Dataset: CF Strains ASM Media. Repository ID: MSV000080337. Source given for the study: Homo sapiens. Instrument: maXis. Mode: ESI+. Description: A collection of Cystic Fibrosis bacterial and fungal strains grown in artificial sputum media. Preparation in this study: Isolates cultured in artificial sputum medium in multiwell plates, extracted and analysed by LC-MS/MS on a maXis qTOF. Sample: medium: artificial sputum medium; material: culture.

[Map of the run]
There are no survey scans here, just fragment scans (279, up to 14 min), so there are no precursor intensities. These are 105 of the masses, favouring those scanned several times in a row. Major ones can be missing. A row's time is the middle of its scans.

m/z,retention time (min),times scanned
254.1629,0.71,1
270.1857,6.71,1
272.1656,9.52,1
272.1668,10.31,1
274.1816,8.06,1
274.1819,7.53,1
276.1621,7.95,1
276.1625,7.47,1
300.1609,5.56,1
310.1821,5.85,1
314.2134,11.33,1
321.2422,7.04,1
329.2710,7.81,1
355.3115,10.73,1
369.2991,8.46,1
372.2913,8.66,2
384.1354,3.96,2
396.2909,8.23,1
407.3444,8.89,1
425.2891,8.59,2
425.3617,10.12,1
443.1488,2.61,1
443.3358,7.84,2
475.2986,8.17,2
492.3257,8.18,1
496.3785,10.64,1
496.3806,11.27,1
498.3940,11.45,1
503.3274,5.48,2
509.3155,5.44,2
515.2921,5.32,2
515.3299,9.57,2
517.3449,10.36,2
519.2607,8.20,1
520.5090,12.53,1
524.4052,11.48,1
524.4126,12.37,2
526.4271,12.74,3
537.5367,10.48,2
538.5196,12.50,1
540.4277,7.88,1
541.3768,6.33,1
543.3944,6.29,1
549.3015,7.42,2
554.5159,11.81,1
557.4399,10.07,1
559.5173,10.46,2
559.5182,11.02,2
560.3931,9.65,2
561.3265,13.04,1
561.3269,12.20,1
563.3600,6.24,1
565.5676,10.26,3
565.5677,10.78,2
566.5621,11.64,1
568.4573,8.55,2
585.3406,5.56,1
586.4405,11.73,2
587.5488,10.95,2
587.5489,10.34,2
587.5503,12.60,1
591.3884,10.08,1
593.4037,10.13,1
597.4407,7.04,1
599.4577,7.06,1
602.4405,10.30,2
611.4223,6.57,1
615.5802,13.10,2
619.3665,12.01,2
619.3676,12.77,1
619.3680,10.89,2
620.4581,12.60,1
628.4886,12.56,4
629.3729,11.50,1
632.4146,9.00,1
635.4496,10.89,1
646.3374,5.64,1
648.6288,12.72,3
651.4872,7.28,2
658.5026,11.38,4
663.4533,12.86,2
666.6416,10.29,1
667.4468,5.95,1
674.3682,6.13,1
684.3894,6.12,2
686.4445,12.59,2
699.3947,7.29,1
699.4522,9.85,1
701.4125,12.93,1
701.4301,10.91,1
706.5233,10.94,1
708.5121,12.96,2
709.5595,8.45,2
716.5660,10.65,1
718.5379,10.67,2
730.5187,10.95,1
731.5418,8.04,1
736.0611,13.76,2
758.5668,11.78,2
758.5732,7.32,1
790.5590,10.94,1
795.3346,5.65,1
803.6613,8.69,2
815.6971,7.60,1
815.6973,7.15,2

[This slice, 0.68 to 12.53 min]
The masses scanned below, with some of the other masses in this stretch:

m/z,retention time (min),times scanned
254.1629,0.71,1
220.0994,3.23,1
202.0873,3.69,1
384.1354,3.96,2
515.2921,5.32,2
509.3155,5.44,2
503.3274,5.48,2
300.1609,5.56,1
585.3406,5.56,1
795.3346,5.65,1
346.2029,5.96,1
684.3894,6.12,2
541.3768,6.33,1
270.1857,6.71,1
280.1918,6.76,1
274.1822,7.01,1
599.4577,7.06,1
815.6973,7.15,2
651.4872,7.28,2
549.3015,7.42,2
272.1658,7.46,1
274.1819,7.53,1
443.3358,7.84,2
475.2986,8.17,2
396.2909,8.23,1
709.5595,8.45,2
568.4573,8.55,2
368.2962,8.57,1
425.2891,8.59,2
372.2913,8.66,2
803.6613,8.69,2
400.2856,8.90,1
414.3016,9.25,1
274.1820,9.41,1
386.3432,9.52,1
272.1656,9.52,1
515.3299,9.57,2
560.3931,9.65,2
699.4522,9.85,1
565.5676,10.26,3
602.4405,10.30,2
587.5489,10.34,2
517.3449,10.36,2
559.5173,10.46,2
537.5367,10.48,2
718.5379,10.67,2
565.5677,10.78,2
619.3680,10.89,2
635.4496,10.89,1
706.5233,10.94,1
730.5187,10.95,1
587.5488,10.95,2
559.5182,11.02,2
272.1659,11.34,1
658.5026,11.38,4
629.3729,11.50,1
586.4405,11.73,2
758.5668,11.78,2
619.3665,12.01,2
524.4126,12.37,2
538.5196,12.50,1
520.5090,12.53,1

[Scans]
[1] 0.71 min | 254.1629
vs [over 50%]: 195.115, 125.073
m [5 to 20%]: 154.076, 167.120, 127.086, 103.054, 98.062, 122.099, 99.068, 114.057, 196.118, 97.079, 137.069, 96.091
The ion is C11H20N5O2+. This scan alone may not settle the call. Much of the strong signal is not assigned to this ion.

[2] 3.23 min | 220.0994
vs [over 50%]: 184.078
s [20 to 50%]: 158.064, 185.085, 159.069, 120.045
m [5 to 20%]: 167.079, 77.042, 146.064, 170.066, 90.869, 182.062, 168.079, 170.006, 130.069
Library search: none. Candidate ion formulas, none certain: C9H18NO3S+, score 0.34. Precursor loses 2 H2O to 184.078.

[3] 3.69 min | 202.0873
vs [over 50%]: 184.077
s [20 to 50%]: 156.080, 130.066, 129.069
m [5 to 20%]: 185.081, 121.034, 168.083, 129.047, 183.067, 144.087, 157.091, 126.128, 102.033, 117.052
C12H12NO2+; most likely C12H11NO2 as [M+H]+. No structure assigned.

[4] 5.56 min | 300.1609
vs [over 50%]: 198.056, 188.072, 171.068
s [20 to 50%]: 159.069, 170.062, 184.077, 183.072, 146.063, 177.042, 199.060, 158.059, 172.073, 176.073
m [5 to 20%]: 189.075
C18H22NO3+; most likely C18H21NO3 as [M+H]+. No structure assigned.

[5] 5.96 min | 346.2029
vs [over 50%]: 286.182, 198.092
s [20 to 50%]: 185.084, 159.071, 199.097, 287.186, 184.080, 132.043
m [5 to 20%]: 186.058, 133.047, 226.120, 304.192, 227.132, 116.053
Tentative composition C20H28NO4+. (p = 0.81).
Peaks: 198.092 C13H12NO+ loss of C7H16O3; 286.182 C18H24NO2+ loss of C2H4O2; 304.192 C18H26NO3+ loss of C2H2O

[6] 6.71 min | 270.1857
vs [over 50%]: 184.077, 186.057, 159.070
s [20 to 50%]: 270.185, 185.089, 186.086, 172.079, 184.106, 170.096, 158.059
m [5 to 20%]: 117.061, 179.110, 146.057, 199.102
C18H24NO+; most likely C18H23NO as [M+H]+. No structure assigned. Much of the strong signal is not assigned to this ion.

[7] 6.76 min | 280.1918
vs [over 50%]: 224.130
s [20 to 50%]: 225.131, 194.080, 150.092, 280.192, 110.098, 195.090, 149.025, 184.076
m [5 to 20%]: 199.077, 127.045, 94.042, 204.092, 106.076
C16H26NO3+; most likely C16H25NO3 as [M+H]+. No structure assigned.

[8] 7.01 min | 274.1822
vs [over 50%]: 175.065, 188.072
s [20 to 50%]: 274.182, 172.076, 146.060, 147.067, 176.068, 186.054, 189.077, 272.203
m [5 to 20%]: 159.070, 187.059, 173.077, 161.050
Tentative composition C17H24NO2+. Much of the strong signal is not assigned to this ion.

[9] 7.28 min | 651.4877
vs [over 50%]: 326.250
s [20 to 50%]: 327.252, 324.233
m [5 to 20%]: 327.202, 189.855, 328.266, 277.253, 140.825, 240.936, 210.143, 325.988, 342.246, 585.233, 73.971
The ion is C44H63N2O2+. This scan alone may not settle the call. (p = 0.95).
Peaks: 277.253 C19H33O+; 324.233 C22H30NO+; 326.250 C22H32NO+; 328.266 C22H34NO+

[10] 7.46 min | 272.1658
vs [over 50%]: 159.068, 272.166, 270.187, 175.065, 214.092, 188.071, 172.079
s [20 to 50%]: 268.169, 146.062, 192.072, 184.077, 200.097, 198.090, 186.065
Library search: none. Formula: undetermined.

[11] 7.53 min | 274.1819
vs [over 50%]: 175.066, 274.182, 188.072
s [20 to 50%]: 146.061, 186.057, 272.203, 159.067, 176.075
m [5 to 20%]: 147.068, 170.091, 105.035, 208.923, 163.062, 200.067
Tentative composition C17H24NO2+. Much of the strong signal is not assigned to this ion.

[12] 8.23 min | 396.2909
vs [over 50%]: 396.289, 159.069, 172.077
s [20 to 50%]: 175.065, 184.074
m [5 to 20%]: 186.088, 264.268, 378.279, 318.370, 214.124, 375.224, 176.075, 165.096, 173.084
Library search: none. Formula: undetermined. Precursor loses H2O to 378.279.

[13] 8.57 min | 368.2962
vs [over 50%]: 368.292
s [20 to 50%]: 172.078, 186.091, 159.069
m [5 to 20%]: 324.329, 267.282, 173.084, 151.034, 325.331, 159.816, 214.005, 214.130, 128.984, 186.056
Tentative composition C25H38NO+. This scan alone may not settle the call. Much of the strong signal is not assigned to this ion.

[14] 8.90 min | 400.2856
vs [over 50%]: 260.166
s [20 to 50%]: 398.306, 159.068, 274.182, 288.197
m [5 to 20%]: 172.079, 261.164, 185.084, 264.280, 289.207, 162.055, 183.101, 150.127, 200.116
Tentative composition C25H38NO3+. This scan alone may not settle the call. (p = 0.79).
Peaks: 150.127 C10H16N+; 162.055 C9H8NO2+; 183.101 C10H15O3+; 260.166 C16H22NO2+ loss of C9H16O; 274.182 C17H24NO2+ loss of C8H14O; 288.197 C18H26NO2+ loss of C7H12O

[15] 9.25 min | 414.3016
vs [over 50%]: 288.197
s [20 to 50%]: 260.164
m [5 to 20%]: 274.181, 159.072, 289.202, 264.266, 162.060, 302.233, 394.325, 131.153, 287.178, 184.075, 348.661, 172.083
Tentative composition C26H40NO3+. (p = 0.66).
Peaks: 184.075 C12H10NO+; 260.164 C16H22NO2+ loss of C10H18O; 274.181 C17H24NO2+ loss of C9H16O; 288.197 C18H26NO2+ loss of C8H14O

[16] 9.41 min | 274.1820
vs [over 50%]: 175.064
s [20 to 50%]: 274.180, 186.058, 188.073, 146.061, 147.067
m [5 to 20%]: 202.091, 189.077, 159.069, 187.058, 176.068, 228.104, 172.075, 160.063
Tentative composition C17H24NO2+. (p = 0.57).
Peaks: 146.061 C9H8NO+ loss of C8H16O; 172.075 C11H10NO+ loss of C6H14O; 274.180 precursor

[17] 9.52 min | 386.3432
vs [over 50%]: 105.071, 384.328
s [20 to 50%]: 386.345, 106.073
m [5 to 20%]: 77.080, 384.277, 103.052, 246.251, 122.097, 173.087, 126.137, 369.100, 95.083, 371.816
C26H44NO+; most likely C26H43NO as [M+H]+. No structure assigned. Much of the strong signal is not assigned to this ion.

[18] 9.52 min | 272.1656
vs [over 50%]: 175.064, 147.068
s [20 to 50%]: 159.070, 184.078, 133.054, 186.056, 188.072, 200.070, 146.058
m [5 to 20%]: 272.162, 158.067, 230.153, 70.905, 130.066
C17H22NO2+; most likely C17H21NO2 as [M+H]+. No structure assigned.

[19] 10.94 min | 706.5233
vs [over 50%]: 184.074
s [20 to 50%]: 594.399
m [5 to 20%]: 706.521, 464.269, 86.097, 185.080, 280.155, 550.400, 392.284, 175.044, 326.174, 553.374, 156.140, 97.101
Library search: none. Formula: undetermined. Small ions: 97.101 C7H13+, 86.097 C5H12N+.

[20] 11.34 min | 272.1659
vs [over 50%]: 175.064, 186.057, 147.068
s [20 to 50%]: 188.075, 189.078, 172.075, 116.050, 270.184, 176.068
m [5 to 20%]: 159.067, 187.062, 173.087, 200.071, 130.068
C17H22NO2+; most likely C17H21NO2 as [M+H]+. No structure assigned.

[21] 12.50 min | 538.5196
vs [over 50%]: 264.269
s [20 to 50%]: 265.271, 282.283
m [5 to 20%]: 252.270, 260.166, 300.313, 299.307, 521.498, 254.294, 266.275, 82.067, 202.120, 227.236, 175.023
Tentatively the lipid Cer 34:1;O2 (C34H67NO3, [M+H]+). (p = 0.56).
Peaks: 227.236 C15H31O+; 252.270 C17H34N+; 264.269 C18H34N+

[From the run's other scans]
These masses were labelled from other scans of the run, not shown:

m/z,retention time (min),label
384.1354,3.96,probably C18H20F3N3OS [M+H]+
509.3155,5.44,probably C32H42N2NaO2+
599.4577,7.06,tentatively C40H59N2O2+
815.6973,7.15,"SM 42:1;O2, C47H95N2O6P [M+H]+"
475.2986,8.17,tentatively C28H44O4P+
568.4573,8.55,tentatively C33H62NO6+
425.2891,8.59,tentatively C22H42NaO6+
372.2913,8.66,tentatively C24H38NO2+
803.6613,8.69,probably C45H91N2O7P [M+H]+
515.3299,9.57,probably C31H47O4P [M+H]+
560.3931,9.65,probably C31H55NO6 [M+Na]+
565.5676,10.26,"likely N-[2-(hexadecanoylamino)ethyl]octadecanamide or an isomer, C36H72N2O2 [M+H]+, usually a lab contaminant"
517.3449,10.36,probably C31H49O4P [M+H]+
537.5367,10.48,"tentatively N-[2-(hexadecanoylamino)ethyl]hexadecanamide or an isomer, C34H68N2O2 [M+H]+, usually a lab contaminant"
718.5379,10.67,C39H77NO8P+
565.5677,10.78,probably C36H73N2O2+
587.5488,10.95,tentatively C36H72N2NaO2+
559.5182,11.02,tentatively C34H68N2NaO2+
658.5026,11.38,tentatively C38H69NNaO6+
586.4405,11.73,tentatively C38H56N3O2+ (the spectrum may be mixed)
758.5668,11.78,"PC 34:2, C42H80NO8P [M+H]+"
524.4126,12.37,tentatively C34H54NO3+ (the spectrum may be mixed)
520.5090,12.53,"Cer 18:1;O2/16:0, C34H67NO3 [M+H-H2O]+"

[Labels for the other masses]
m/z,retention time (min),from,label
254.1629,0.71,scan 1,probably C11H20N5O2+ (the spectrum may be mixed)
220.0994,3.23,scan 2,unlabelled
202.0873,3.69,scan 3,probably C12H11NO2 [M+H]+
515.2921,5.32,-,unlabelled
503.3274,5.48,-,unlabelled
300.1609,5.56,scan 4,probably C18H21NO3 [M+H]+
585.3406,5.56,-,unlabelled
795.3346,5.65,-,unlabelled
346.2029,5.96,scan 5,tentatively C20H28NO4+
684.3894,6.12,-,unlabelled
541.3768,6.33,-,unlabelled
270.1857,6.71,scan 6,probably C18H23NO [M+H]+ (the spectrum may be mixed)
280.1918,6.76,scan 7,probably C16H25NO3 [M+H]+
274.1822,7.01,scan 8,tentatively C17H24NO2+ (the spectrum may be mixed)
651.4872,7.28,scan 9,probably C44H63N2O2+
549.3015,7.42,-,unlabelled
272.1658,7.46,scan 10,unlabelled
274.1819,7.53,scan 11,tentatively C17H24NO2+ (the spectrum may be mixed)
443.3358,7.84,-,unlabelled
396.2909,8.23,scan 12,unlabelled
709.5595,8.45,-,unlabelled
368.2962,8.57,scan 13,tentatively C25H38NO+ (the spectrum may be mixed)
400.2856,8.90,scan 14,tentatively C25H38NO3+
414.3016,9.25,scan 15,tentatively C26H40NO3+
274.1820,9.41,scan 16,tentatively C17H24NO2+
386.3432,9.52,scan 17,probably C26H43NO [M+H]+ (the spectrum may be mixed)
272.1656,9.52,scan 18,probably C17H21NO2 [M+H]+
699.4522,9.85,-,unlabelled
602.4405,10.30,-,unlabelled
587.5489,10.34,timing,"probably [M+Na]+ of the molecule that gives 565.5676 (likely N-[2-(hexadecanoylamino)ethyl]octadecanamide or an isomer), usually a lab contaminant"
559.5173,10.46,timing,"probably [M+Na]+ of the molecule that gives 537.5367 (tentatively N-[2-(hexadecanoylamino)ethyl]hexadecanamide or an isomer), usually a lab contaminant"
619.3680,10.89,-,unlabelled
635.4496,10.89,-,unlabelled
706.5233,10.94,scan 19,unlabelled
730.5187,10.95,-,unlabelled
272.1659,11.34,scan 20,probably C17H21NO2 [M+H]+
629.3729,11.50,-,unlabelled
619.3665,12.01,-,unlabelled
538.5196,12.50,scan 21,"tentatively Cer 34:1;O2, C34H67NO3 [M+H]+"

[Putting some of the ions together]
- At 10.26 min, 2 masses probably come from one molecule, likely N-[2-(hexadecanoylamino)ethyl]octadecanamide or an isomer (C36H72N2O2), usually a lab contaminant: 565.5676 [M+H]+ and 587.5489 [M+Na]+.
- At 10.48 min, 2 masses probably come from one molecule, tentatively N-[2-(hexadecanoylamino)ethyl]hexadecanamide or an isomer (C34H68N2O2), usually a lab contaminant: 537.5367 [M+H]+ and 559.5173 [M+Na]+.